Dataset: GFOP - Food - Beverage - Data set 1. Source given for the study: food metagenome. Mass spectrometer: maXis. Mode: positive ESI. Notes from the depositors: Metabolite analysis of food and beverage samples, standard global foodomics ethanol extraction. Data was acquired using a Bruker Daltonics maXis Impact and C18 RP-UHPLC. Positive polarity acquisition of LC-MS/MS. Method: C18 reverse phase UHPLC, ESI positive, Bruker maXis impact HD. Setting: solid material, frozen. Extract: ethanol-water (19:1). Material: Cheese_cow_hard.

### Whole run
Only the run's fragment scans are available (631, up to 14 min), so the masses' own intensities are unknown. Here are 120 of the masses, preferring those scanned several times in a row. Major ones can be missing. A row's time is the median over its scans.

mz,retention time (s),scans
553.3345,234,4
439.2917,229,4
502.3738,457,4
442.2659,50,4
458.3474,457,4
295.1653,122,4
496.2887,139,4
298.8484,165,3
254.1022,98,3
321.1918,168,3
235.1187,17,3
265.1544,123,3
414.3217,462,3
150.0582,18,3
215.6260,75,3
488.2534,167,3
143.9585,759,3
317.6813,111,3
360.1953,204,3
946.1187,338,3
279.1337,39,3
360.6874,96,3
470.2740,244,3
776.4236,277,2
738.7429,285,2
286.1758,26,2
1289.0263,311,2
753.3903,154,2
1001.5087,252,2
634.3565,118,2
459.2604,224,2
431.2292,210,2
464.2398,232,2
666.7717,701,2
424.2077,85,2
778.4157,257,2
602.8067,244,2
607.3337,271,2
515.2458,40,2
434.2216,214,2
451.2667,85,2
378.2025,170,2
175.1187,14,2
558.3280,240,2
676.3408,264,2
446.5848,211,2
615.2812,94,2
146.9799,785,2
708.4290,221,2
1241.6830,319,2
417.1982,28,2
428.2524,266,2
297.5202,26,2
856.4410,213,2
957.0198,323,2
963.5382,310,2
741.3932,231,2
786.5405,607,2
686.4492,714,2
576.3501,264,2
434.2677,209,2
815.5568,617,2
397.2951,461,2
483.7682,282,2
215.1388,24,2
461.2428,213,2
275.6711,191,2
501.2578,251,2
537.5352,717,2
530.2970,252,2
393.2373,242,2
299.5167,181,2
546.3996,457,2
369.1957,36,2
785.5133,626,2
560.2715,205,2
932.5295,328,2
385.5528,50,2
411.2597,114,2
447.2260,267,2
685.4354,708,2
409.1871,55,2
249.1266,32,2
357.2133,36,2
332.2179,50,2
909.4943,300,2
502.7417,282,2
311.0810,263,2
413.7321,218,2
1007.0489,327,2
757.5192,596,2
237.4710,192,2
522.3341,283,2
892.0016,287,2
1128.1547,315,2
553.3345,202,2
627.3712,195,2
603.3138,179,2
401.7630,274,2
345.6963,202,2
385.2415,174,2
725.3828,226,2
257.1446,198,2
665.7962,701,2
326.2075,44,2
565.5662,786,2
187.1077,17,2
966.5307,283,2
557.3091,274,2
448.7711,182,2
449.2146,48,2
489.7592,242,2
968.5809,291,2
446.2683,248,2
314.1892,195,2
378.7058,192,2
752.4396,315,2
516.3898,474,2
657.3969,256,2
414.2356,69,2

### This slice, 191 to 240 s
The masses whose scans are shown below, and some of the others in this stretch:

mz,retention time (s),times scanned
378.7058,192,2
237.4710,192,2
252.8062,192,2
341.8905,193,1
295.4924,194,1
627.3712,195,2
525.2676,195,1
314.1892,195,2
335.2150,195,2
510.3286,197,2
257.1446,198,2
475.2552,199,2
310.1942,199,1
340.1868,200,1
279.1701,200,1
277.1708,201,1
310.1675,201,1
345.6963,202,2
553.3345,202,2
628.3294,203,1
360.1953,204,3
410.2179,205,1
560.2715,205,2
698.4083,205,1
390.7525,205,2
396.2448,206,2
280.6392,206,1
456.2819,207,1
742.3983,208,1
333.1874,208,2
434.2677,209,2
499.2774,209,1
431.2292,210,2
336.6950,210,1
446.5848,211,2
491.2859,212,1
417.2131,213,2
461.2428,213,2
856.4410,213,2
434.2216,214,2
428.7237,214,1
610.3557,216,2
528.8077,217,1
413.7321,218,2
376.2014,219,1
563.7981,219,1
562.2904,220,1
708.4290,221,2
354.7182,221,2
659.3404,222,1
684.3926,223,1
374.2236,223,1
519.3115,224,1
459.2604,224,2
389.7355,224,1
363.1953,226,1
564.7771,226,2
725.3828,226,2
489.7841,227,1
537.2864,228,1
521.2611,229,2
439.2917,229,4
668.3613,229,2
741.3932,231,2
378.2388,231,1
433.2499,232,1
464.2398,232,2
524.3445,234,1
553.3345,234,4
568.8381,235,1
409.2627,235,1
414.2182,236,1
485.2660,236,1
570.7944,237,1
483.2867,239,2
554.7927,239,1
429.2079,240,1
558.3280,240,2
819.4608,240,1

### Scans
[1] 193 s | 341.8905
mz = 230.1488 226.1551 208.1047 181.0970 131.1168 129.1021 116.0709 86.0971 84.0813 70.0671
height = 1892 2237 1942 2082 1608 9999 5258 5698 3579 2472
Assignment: Fragments with one fitting formula: 129.1021 C6H13N2O+, 116.0709 C5H10NO2+, 84.0813 C5H10N+. Often a marker: 84.0813 (lysine or pipecolate immonium); isomers are possible. Formula: undetermined. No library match.

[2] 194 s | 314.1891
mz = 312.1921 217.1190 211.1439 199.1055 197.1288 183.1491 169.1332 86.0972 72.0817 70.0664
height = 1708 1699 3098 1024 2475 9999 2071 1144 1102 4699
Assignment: Fragments with one fitting formula: 169.1332 C9H17N2O+. Formula: undetermined. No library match.

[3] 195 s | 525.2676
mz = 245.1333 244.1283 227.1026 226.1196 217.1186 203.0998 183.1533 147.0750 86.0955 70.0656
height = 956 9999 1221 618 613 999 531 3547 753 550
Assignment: Ion formula C23H37N6O8+; adduct and structure open. (p = 0.93).
Peaks: 70.0656 = C4H8N+; 86.0955 = C5H12N+; 227.1026 = C10H15N2O4+; 244.1283 = C10H18N3O4+

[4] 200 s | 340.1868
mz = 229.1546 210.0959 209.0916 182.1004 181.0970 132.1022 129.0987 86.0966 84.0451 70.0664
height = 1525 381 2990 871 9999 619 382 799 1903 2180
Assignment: C16H26N3O5+; most likely C16H25N3O5 as [M+H]+. No structure assigned. (p = 0.96).
Peaks: 84.0451 = C4H6NO+; 86.0966 = C5H12N+; 132.1022 = C6H14NO2+; 181.0970 = C9H13N2O2+ loss of C7H13NO3; 209.0916 = C10H13N2O3+ loss of C6H13NO2; 229.1546 = C11H21N2O3+ loss of C5H5NO2
Chance of each structure for C16H25N3O5 [M+H]+: CCC(C)C(NC(=O)C1CCCN1C(=O)C1CCC(=O)N1)C(=O)O (in silico) (6%); CC(C)CC(NC(=O)C1CCCN1C(=O)C1CCC(=O)N1)C(=O)O (in silico) (4%); other (90%)

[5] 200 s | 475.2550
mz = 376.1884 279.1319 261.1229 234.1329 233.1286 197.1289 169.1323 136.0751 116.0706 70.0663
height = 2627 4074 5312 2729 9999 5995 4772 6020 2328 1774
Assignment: C24H35N4O6+; most likely C24H34N4O6 as [M+H]+. No structure assigned. (p = 0.96). Class: Polypeptides.
Peaks: 116.0706 = C5H10NO2+; 136.0751 = C8H10NO+; 197.1289 = C10H17N2O2+; 233.1286 = C13H17N2O2+; 261.1229 = C14H17N2O3+
Chance of each structure for C24H34N4O6 [M+H]+: CC(C)C(N)C(=O)N1CCCC1C(=O)NC(Cc1ccc(O)cc1)C(=O)N1CCCC1C(=O)O (in silico) (23%); other (77%)

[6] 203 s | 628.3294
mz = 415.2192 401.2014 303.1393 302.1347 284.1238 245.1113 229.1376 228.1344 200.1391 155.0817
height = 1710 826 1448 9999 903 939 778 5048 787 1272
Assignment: C27H46N7O10+; most likely C27H45N7O10 as [M+H]+. No structure assigned. (p = 0.96).
Peaks: 155.0817 = C7H11N2O2+; 200.1391 = C9H18N3O2+; 228.1344 = C10H18N3O3+; 284.1238 = C12H18N3O5+; 302.1347 = C12H20N3O6+; 415.2192 = C18H31N4O7+

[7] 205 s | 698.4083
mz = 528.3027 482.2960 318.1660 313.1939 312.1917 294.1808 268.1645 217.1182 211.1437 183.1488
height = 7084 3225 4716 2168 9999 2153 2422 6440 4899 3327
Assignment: C32H56N7O10+; most likely C32H55N7O10 as [M+H]+. No structure assigned. (p = 0.99).
Peaks: 183.1488 = C10H19N2O+; 211.1437 = C11H19N2O2+; 217.1182 = C9H17N2O4+; 294.1808 = C15H24N3O3+; 312.1917 = C15H26N3O4+; 528.3027 = C24H42N5O8+ loss of C8H14N2O2

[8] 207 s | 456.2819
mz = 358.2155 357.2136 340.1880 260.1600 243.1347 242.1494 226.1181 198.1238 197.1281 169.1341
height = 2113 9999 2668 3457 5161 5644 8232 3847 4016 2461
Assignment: C21H38N5O6+; most likely C21H37N5O6 as [M+H]+. No structure assigned. (p = 1.00).
Peaks: 169.1341 = C9H17N2O+; 197.1281 = C10H17N2O2+; 198.1238 = C9H16N3O2+; 226.1181 = C10H16N3O3+; 242.1494 = C11H20N3O3+; 243.1347 = C11H19N2O4+; 260.1600 = C11H22N3O4+ loss of C10H16N2O2; 357.2136 = C16H29N4O5+ loss of C5H9NO
Chance of each structure for C21H37N5O6 [M+H]+: CC(C)CC(NC(=O)C(CCC(N)=O)NC(=O)C1CCCN1C(=O)C(N)C(C)C)C(=O)O (in silico) (15%); CCC(C)C(NC(=O)C(CCC(N)=O)NC(=O)C1CCCN1C(=O)C(N)C(C)C)C(=O)O (in silico) (5%); other (80%)

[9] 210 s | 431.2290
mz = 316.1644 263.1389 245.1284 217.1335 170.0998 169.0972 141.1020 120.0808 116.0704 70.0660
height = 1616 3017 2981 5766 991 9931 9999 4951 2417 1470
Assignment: C22H31N4O5+; most likely C22H30N4O5 as [M+H]+. No structure assigned. (p = 1.00).
Peaks: 70.0660 = C4H8N+; 116.0704 = C5H10NO2+; 120.0808 = C8H10N+; 141.1020 = C7H13N2O+; 169.0972 = C8H13N2O2+; 217.1335 = C13H17N2O+; 245.1284 = C14H17N2O2+ loss of C8H14N2O3; 263.1389 = C14H19N2O3+ loss of C8H12N2O2; 316.1644 = C17H22N3O3+ loss of C5H9NO2
Chance of each structure for C22H30N4O5 [M+H]+: CC(N)C(=O)N1CCCC1C(=O)NC(Cc1ccccc1)C(=O)N1CCCC1C(=O)O (in silico) (22%); other (78%)

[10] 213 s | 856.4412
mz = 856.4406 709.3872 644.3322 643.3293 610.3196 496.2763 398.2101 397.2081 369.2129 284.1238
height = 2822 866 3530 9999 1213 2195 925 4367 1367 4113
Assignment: C37H62N9O14+; most likely C37H61N9O14 as [M+H]+. No structure assigned. (p = 0.85). Class: Carboxylic acids and derivatives.
Peaks: 284.1238 = C12H18N3O5+; 643.3293 = C28H47N6O11+; 856.4406 = C37H62N9O14+ precursor
Chance of each structure for C37H61N9O14 [M+H]+: CCC(C)C(NC(=O)C(CCC(=O)O)NC(=O)CNC(=O)C1CCCN1C(=O)C(NC(=O)C(N)CC(N)=O)C(C)C)C(=O)NC(C(=O)NC(CCC(=O)O)C(=O)O)C(C)C (in silico) (7%); CC(C)CC(NC(=O)C(CCC(=O)O)NC(=O)CNC(=O)C1CCCN1C(=O)C(NC(=O)C(N)CC(N)=O)C(C)C)C(=O)NC(C(=O)NC(CCC(=O)O)C(=O)O)C(C)C (in silico) (4%); other (89%)

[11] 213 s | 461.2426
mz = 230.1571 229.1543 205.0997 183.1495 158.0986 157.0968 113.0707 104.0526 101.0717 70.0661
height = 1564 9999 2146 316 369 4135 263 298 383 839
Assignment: Ion formula C20H37N4O6S+; adduct and structure open. (p = 1.00). Class: Carboxylic acids and derivatives.
Peaks: 157.0968 = C7H13N2O2+; 205.0997 = C8H17N2O2S+; 229.1543 = C11H21N2O3+

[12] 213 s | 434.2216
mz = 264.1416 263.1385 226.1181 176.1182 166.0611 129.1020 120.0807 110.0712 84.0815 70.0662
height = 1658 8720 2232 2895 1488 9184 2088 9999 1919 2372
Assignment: Fragments with one fitting formula: 129.1020 C6H13N2O+, 120.0807 C8H10N+, 110.0712 C5H8N3+. Often a marker: 120.0807 (phenylalanine immonium), 110.0712 (histidine immonium); isomers are possible. Tentative formulas, best first: C21H32N5O3S+ 0.13. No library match.

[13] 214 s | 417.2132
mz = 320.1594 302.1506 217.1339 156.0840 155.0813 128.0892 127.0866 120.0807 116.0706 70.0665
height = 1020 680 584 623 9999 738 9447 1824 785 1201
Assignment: C21H29N4O5+; most likely C21H28N4O5 as [M+H]+. No structure assigned. (p = 0.97). Class: Polypeptides.
Peaks: 116.0706 = C5H10NO2+; 120.0807 = C8H10N+; 127.0866 = C6H11N2O+; 155.0813 = C7H11N2O2+; 217.1339 = C13H17N2O+; 302.1506 = C16H20N3O3+ loss of C5H9NO2; 320.1594 = C16H22N3O4+ loss of C5H7NO
Chance of each structure for C21H28N4O5 [M+H]+: NCC(=O)N1CCCC1C(=O)NC(Cc1ccccc1)C(=O)N1CCCC1C(=O)O (in silico) (21%); other (79%)

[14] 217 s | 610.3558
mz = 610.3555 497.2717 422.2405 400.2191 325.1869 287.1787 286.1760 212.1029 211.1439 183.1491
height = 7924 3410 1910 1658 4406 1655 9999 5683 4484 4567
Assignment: Tentatively CCC(C)C(N)C(=O)N1CCCC1C(=O)NC(CC(N)=O)C(=O)N1CCCC1C(=O)NC(C(=O)NCC(=O)O)C(C)CC or a related isomer (C28H47N7O8, [M+H]+). (p = 0.50).
Peaks: 183.1491 = C10H19N2O+; 211.1439 = C11H19N2O2+; 212.1029 = C9H14N3O3+; 286.1760 = C13H24N3O4+; 400.2191 = C17H30N5O6+; 422.2405 = C20H32N5O5+ loss of C8H16N2O3; 497.2717 = C22H37N6O7+ loss of C6H11NO; 610.3555 = C28H48N7O8+ precursor

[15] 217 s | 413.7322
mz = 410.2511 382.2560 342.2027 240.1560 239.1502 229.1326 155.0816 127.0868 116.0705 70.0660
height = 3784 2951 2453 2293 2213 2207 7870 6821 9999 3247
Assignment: Fragments with one fitting formula: 155.0816 C7H11N2O2+, 127.0868 C6H11N2O+, 116.0705 C5H10NO2+. Formula: undetermined. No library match.

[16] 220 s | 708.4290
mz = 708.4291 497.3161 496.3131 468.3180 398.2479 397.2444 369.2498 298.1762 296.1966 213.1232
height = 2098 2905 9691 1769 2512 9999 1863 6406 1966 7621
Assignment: [M+H]+ of C34H57N7O9; probably CC(C)C(NC(=O)C(NC(=O)C1CCCN1C(=O)C(N)C(C)O)C(C)C)C(=O)NC(C(=O)N1CCCC1C(=O)N1CCCC1C(=O)O)C(C)C or a near isomer. (p = 0.79).
Peaks: 213.1232 = C10H17N2O3+; 296.1966 = C15H26N3O3+; 298.1762 = C14H24N3O4+; 369.2498 = C18H33N4O4+; 496.3131 = C24H42N5O6+; 708.4291 = C34H58N7O9+ precursor

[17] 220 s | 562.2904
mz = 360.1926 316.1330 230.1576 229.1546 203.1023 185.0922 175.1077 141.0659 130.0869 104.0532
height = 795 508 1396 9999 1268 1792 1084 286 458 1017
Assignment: C24H44N5O8S+; most likely C24H43N5O8S as [M+H]+. No structure assigned. (p = 0.91).
Peaks: 104.0532 = C4H10NS+; 130.0869 = C6H12NO2+; 175.1077 = C7H15N2O3+; 185.0922 = C8H13N2O3+; 203.1023 = C8H15N2O4+; 229.1546 = C11H21N2O3+; 316.1330 = C13H22N3O4S+

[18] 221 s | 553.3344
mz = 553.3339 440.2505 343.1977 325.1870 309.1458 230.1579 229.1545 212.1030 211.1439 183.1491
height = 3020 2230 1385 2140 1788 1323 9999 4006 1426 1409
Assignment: C26H45N6O7+; most likely C26H44N6O7 as [M+H]+. No structure assigned. (p = 1.00).
Peaks: 183.1491 = C10H19N2O+; 211.1439 = C11H19N2O2+; 212.1030 = C9H14N3O3+; 229.1545 = C11H21N2O3+; 325.1870 = C15H25N4O4+; 343.1977 = C15H27N4O5+; 440.2505 = C20H34N5O6+ loss of C6H11NO; 553.3339 = C26H45N6O7+ precursor

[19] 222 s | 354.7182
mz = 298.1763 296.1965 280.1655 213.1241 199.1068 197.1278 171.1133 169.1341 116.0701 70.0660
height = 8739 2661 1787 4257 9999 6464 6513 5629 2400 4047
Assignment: Fragments with one fitting formula: 116.0701 C5H10NO2+. Formula: undetermined. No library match.

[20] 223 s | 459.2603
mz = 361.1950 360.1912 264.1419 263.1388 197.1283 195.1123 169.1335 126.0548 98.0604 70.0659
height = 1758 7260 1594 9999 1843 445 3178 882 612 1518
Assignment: C24H35N4O5+; most likely C24H34N4O5 as [M+H]+. No structure assigned. (p = 0.99). Class: Polypeptides.
Peaks: 70.0659 = C4H8N+; 98.0604 = C5H8NO+; 126.0548 = C6H8NO2+; 169.1335 = C9H17N2O+; 195.1123 = C10H15N2O2+; 197.1283 = C10H17N2O2+; 263.1388 = C14H19N2O3+ loss of C10H16N2O2; 360.1912 = C19H26N3O4+ loss of C5H9NO
Chance of each structure for C24H34N4O5 [M+H]+: CC(C)C(N)C(=O)N1CCCC1C(=O)N1CCCC1C(=O)NC(Cc1ccccc1)C(=O)O (in silico) (22%); other (78%)

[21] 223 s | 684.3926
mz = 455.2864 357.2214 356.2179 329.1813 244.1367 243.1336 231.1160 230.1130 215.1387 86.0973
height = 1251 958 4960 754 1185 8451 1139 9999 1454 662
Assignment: C31H54N7O10+; most likely C31H53N7O10 as [M+H]+. No structure assigned. (p = 0.94).
Peaks: 86.0973 = C5H12N+; 215.1387 = C10H19N2O3+; 230.1130 = C9H16N3O4+; 243.1336 = C11H19N2O4+

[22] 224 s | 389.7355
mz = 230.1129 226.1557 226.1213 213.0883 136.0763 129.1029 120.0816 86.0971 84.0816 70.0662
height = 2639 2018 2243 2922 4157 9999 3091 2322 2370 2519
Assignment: Formula: undetermined. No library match.

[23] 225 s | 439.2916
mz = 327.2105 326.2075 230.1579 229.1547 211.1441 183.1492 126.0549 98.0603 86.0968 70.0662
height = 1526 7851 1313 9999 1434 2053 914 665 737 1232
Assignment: C22H39N4O5+; most likely C22H38N4O5 as [M+H]+. No structure assigned. (p = 1.00). Class: Polypeptides.
Peaks: 86.0968 = C5H12N+; 98.0603 = C5H8NO+; 126.0549 = C6H8NO2+; 183.1492 = C10H19N2O+; 211.1441 = C11H19N2O2+; 229.1547 = C11H21N2O3+; 326.2075 = C16H28N3O4+ loss of C6H11NO
Chance of each structure for C22H38N4O5 [M+H]+: CC(C)CC(N)C(=O)N1CCCC1C(=O)N1CCCC1C(=O)NC(CC(C)C)C(=O)O (13%); CCC(C)C(N)C(=O)N1CCCC1C(=O)N1CCCC1C(=O)NC(CC(C)C)C(=O)O (in silico) (6%); CCC(C)C(N)C(=O)N1CCCC1C(=O)N1CCCC1C(=O)NC(C(=O)O)C(C)CC (in silico) (5%); CCC(C)C(NC(=O)C1CCCN1C(=O)C1CCCN1C(=O)C(N)CC(C)C)C(=O)O (in silico) (4%); other (72%)

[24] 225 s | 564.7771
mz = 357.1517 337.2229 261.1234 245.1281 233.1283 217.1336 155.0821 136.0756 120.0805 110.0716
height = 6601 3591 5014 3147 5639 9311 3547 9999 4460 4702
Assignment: Fragments with one fitting formula: 136.0756 C8H10NO+, 120.0805 C8H10N+, 110.0716 C5H8N3+. Often a marker: 136.0756 (tyrosine immonium), 120.0805 (phenylalanine immonium), 110.0716 (histidine immonium); isomers are possible. Formula: undetermined. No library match.

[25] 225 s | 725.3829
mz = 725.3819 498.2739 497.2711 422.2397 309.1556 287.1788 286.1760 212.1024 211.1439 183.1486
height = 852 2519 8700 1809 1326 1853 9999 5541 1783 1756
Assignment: C32H53N8O11+; most likely C32H52N8O11 as [M+H]+. No structure assigned. (p = 0.95). Class: Polypeptides.
Peaks: 183.1486 = C10H19N2O+; 211.1439 = C11H19N2O2+; 212.1024 = C9H14N3O3+; 286.1760 = C13H24N3O4+; 309.1556 = C14H21N4O4+; 725.3819 = C32H53N8O11+ precursor

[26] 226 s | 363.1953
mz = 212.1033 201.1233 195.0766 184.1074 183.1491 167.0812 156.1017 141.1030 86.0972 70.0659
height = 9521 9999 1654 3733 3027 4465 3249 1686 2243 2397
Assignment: Fragments with one fitting formula: 156.1017 C8H14NO2+. Formula: undetermined. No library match.

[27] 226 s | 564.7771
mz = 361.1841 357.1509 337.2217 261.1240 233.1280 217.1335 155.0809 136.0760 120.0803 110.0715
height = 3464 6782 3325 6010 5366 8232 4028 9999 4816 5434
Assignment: Fragments with one fitting formula: 136.0760 C8H10NO+, 120.0803 C8H10N+, 110.0715 C5H8N3+. Often a marker: 136.0760 (tyrosine immonium), 120.0803 (phenylalanine immonium), 110.0715 (histidine immonium); isomers are possible. Formula: undetermined. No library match.

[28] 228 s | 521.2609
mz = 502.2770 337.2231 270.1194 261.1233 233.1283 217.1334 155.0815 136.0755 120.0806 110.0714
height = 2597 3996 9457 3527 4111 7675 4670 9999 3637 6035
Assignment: Fragments with one fitting formula: 155.0815 C7H11N2O2+, 136.0755 C8H10NO+, 120.0806 C8H10N+, 110.0714 C5H8N3+. Often a marker: 136.0755 (tyrosine immonium), 120.0806 (phenylalanine immonium), 110.0714 (histidine immonium); isomers are possible. Formula: undetermined. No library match.

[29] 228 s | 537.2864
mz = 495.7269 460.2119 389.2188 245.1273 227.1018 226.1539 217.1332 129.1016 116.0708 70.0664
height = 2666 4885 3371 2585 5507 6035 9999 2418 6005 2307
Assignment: Fragments with one fitting formula: 116.0708 C5H10NO2+. Formula: undetermined. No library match.

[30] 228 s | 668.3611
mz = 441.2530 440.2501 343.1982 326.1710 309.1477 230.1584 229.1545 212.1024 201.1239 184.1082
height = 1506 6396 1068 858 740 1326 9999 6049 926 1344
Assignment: C30H50N7O10+; most likely C30H49N7O10 as [M+H]+. No structure assigned. (p = 1.00). Class: Peptidomimetics.
Peaks: 184.1082 = C8H14N3O2+; 201.1239 = C9H17N2O3+; 212.1024 = C9H14N3O3+; 229.1545 = C11H21N2O3+; 309.1477 = C20H21O3+; 326.1710 = C15H24N3O5+; 343.1982 = C15H27N4O5+

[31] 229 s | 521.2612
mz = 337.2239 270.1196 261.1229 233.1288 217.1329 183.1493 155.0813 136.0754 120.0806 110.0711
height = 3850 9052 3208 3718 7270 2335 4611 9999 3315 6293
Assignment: Fragments with one fitting formula: 155.0813 C7H11N2O2+, 136.0754 C8H10NO+, 120.0806 C8H10N+, 110.0711 C5H8N3+. Often a marker: 136.0754 (tyrosine immonium), 120.0806 (phenylalanine immonium), 110.0711 (histidine immonium); isomers are possible. Formula: undetermined. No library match.

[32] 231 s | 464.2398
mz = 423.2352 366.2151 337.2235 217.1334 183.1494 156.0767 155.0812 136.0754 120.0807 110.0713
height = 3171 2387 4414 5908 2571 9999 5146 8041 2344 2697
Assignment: Fragments with one fitting formula: 156.0767 C6H10N3O2+, 155.0812 C7H11N2O2+, 136.0754 C8H10NO+, 120.0807 C8H10N+, 110.0713 C5H8N3+. Often a marker: 136.0754 (tyrosine immonium), 120.0807 (phenylalanine immonium), 110.0713 (histidine immonium); isomers are possible. Formula: undetermined. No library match.

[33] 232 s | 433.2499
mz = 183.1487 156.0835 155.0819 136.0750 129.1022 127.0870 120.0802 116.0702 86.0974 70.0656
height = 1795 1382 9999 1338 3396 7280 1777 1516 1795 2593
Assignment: Fragments with one fitting formula: 155.0819 C7H11N2O2+, 129.1022 C6H13N2O+, 127.0870 C6H11N2O+, 120.0802 C8H10N+, 116.0702 C5H10NO2+, 70.0656 C4H8N+. Often a marker: 120.0802 (phenylalanine immonium), 70.0656 (proline immonium); isomers are possible. Formula: undetermined. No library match.

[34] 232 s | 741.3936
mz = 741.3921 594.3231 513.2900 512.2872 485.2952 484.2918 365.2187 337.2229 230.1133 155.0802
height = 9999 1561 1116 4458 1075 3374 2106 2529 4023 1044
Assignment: C36H53N8O9+; most likely C36H52N8O9 as [M+H]+. No structure assigned. (p = 0.85).
Peaks: 155.0802 = C5H9N5O+•; 230.1133 = C9H16N3O4+; 594.3231 = C27H44N7O8+ loss of C9H9NO; 741.3921 = C36H53N8O9+ precursor
Chance of each structure for C36H52N8O9 [M+H]+: CCC(C)C(NC(=O)C1CCCN1C(=O)CNC(=O)C1CCCN1C(=O)C(N)Cc1ccccc1)C(=O)N1CCCC1C(=O)NC(CC(N)=O)C(=O)O (47%); other (53%)

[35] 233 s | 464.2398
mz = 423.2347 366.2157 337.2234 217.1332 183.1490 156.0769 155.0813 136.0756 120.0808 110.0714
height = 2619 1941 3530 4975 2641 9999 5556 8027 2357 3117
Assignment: Fragments with one fitting formula: 156.0769 C6H10N3O2+, 155.0813 C7H11N2O2+, 136.0756 C8H10NO+, 120.0808 C8H10N+, 110.0714 C5H8N3+. Often a marker: 136.0756 (tyrosine immonium), 120.0808 (phenylalanine immonium), 110.0714 (histidine immonium); isomers are possible. Formula: undetermined. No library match.

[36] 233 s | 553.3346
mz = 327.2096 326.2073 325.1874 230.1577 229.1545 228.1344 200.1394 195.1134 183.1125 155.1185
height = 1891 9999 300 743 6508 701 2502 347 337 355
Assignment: Tentatively CCC(C)C(NC(=O)C(N)CC(N)=O)C(=O)N1CCCC1C(=O)N1CCCC1C(=O)NC(CC(C)C)C(=O)O or a related isomer (C26H44N6O7, [M+H]+). (p = 0.53).
Peaks: 200.1394 = C9H18N3O2+; 228.1344 = C10H18N3O3+; 229.1545 = C11H21N2O3+; 326.2073 = C16H28N3O4+

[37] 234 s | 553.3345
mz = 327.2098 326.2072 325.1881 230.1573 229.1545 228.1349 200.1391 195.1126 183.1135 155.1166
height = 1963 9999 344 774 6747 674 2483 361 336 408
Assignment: Tentatively CCC(C)C(NC(=O)C(N)CC(N)=O)C(=O)N1CCCC1C(=O)N1CCCC1C(=O)NC(CC(C)C)C(=O)O or a related isomer (C26H44N6O7, [M+H]+). (p = 0.52). Class: Polypeptides.
Peaks: 200.1391 = C9H18N3O2+; 228.1349 = C10H18N3O3+; 229.1545 = C11H21N2O3+; 326.2072 = C16H28N3O4+

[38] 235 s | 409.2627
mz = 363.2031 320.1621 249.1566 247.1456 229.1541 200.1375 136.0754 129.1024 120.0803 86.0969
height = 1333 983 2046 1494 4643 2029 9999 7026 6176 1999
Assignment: Fragments with one fitting formula: 136.0754 C8H10NO+, 129.1024 C6H13N2O+, 120.0803 C8H10N+, 86.0969 C5H12N+. Often a marker: 136.0754 (tyrosine immonium), 120.0803 (phenylalanine immonium), 86.0969 (leucine or isoleucine immonium); isomers are possible. Formula: undetermined. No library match.

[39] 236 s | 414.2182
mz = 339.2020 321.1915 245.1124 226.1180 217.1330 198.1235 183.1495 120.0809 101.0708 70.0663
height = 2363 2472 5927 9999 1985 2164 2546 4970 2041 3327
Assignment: Fragments with one fitting formula: 120.0809 C8H10N+, 101.0708 C4H9N2O+. Often a marker: 120.0809 (phenylalanine immonium); isomers are possible. Formula: undetermined. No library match.

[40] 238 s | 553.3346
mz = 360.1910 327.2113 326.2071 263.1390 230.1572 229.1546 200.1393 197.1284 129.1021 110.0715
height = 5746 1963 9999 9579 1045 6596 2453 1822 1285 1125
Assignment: Tentatively CCC(C)C(NC(=O)C(N)CC(N)=O)C(=O)N1CCCC1C(=O)N1CCCC1C(=O)NC(CC(C)C)C(=O)O or a related isomer (C26H44N6O7, [M+H]+). (p = 0.52).
Peaks: 110.0715 = C5H8N3+; 129.1021 = C6H13N2O+; 197.1284 = C10H17N2O2+; 200.1393 = C9H18N3O2+; 229.1546 = C11H21N2O3+; 263.1390 = C14H19N2O3+; 326.2071 = C16H28N3O4+; 360.1910 = C19H26N3O4+ loss of C7H19N3O3
Chance of each structure for C26H44N6O7 [M+H]+: CCC(C)C(NC(=O)C(N)CC(N)=O)C(=O)N1CCCC1C(=O)N1CCCC1C(=O)NC(CC(C)C)C(=O)O (36%); CCC(C)C(NC(=O)C1CCCN1C(=O)C1CCCN1C(=O)C(NC(=O)C(N)CC(N)=O)C(C)CC)C(=O)O (in silico) (5%); CC(C)CC(NC(=O)C1CCCN1C(=O)C1CCCN1C(=O)C(NC(=O)C(N)CCC(N)=O)C(C)C)C(=O)O (in silico) (3%); other (56%)

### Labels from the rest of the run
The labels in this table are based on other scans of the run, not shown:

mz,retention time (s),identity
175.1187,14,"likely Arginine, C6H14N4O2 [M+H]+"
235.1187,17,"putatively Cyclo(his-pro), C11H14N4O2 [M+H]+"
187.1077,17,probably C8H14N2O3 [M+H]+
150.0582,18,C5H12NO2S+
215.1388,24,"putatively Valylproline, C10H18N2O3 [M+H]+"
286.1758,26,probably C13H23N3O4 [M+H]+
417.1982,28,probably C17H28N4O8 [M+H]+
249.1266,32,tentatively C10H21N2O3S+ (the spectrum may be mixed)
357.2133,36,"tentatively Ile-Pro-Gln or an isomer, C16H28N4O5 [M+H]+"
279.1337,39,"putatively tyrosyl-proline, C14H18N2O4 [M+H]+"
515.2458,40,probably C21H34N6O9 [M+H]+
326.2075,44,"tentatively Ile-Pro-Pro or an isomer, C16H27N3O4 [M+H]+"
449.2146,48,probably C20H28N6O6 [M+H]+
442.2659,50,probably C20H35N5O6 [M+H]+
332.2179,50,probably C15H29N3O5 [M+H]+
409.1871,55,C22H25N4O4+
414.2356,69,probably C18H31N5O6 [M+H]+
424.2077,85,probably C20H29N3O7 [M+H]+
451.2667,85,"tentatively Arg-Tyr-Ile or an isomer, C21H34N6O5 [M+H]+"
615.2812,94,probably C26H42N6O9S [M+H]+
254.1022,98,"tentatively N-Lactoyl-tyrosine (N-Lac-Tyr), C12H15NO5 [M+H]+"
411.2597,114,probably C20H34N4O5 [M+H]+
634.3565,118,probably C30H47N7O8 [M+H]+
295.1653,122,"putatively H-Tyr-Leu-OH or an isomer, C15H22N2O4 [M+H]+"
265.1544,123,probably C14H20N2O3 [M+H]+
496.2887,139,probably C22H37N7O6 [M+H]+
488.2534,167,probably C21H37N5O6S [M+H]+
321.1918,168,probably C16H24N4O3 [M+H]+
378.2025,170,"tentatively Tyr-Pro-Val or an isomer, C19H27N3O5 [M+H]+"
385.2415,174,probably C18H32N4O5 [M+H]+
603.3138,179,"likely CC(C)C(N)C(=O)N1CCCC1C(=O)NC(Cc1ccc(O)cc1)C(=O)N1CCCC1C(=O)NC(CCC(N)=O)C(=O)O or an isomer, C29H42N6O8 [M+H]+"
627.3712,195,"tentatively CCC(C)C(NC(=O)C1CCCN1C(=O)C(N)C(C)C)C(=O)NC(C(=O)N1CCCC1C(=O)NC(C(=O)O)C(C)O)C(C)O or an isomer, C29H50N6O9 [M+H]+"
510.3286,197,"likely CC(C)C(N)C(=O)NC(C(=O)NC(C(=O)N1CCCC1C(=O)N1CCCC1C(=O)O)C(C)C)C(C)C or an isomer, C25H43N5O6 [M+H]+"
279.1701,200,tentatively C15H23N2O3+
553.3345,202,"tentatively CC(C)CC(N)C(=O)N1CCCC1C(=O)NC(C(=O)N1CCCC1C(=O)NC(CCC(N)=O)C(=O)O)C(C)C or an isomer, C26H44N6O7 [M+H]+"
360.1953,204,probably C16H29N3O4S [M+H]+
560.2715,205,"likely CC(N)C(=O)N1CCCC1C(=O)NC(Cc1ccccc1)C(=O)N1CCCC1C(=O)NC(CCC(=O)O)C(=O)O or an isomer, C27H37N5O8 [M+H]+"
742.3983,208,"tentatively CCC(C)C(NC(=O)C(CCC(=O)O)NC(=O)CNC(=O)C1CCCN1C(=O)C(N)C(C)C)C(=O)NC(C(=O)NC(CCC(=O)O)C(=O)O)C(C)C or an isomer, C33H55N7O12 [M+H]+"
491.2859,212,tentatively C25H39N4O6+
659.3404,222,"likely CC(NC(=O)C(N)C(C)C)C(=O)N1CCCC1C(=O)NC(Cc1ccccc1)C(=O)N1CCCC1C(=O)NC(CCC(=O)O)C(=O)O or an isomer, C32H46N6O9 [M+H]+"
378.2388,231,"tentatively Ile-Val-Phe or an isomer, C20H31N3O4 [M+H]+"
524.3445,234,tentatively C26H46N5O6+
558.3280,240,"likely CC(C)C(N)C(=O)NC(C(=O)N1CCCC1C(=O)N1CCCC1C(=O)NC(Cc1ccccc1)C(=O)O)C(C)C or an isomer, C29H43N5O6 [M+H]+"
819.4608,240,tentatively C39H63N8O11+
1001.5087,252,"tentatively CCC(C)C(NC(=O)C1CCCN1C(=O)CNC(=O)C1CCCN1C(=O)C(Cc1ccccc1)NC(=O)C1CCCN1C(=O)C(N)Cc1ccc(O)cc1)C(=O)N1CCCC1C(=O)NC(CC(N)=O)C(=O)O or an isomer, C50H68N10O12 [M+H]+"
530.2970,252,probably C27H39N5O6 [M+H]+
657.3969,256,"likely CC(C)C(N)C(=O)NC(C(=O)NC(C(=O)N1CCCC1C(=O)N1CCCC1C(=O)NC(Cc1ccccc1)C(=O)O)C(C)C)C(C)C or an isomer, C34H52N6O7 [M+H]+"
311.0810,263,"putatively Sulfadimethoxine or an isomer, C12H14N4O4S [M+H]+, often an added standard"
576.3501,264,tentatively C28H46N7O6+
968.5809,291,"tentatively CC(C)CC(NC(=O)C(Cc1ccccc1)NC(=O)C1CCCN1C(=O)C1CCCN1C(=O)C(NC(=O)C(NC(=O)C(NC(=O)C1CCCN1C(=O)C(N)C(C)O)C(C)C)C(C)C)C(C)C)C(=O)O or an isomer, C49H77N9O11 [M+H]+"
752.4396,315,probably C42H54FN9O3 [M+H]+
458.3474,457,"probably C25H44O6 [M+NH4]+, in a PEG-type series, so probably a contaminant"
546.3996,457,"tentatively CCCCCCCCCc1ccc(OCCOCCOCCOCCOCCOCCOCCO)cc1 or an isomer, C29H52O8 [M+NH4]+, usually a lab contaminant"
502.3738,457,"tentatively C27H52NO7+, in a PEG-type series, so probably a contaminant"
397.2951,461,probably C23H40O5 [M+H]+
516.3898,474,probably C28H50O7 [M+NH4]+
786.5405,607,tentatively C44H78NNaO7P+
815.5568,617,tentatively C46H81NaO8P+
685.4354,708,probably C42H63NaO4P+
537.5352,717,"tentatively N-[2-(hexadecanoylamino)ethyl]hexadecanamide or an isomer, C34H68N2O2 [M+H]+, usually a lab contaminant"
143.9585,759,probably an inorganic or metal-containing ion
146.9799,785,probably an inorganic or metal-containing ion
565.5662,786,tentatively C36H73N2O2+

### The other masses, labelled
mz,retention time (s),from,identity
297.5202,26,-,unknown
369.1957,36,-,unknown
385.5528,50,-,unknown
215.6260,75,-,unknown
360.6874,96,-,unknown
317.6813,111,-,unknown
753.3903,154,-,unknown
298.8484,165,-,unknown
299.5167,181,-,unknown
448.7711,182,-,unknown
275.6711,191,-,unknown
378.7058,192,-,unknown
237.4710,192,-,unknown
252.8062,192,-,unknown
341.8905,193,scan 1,unknown
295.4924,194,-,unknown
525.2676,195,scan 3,C23H37N6O8+
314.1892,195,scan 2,unknown
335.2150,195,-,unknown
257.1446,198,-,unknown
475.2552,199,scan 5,probably C24H34N4O6 [M+H]+
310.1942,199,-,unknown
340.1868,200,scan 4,probably C16H25N3O5 [M+H]+
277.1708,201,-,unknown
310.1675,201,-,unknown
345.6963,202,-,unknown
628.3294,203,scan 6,probably C27H45N7O10 [M+H]+
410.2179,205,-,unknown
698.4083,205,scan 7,probably C32H55N7O10 [M+H]+
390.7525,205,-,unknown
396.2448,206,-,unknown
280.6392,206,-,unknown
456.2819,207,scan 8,probably C21H37N5O6 [M+H]+
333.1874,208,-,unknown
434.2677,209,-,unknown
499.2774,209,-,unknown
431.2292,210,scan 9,probably C22H30N4O5 [M+H]+
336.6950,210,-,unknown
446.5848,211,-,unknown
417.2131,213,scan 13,probably C21H28N4O5 [M+H]+
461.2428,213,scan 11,C20H37N4O6S+
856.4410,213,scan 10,probably C37H61N9O14 [M+H]+
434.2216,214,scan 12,unknown
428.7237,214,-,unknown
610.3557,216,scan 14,"tentatively CCC(C)C(N)C(=O)N1CCCC1C(=O)NC(CC(N)=O)C(=O)N1CCCC1C(=O)NC(C(=O)NCC(=O)O)C(C)CC or an isomer, C28H47N7O8 [M+H]+"
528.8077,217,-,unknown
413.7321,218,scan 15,unknown
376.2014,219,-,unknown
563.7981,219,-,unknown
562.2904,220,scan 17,probably C24H43N5O8S [M+H]+
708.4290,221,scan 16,"likely CC(C)C(NC(=O)C(NC(=O)C1CCCN1C(=O)C(N)C(C)O)C(C)C)C(=O)NC(C(=O)N1CCCC1C(=O)N1CCCC1C(=O)O)C(C)C or an isomer, C34H57N7O9 [M+H]+"
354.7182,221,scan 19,unknown
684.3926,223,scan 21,probably C31H53N7O10 [M+H]+
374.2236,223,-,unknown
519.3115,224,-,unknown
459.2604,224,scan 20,probably C24H34N4O5 [M+H]+
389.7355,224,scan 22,unknown
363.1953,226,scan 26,unknown
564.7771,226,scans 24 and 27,unknown
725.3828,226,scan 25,probably C32H52N8O11 [M+H]+
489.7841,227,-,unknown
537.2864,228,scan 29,unknown
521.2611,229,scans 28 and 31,unknown
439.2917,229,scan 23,probably C22H38N4O5 [M+H]+
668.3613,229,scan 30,probably C30H49N7O10 [M+H]+
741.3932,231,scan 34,probably C36H52N8O9 [M+H]+
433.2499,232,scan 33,unknown
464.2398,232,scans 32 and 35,unknown
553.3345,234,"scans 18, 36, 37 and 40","tentatively CCC(C)C(NC(=O)C(N)CC(N)=O)C(=O)N1CCCC1C(=O)N1CCCC1C(=O)NC(CC(C)C)C(=O)O or an isomer, C26H44N6O7 [M+H]+"
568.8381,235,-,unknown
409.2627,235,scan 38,unknown
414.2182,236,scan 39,unknown
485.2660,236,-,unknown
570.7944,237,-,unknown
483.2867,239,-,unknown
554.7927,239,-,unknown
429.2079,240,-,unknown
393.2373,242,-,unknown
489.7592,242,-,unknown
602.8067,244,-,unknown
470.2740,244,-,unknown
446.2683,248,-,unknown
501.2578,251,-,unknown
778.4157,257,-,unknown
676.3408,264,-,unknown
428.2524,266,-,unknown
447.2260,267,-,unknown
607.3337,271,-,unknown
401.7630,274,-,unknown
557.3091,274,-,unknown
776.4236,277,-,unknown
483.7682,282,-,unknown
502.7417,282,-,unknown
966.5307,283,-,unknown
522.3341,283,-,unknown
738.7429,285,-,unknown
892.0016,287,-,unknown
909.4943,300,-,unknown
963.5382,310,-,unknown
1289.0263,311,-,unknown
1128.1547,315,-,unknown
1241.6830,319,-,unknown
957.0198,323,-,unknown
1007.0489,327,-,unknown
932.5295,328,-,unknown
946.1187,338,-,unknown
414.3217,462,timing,probably [M+NH4]+ of the molecule that gives 397.2951 (C23H40O5)
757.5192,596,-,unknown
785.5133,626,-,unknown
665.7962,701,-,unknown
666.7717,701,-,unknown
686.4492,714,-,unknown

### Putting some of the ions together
- At 461 s, 2 masses probably come from one molecule, C23H40O5: 397.2951 [M+H]+ and 414.3217 [M+NH4]+.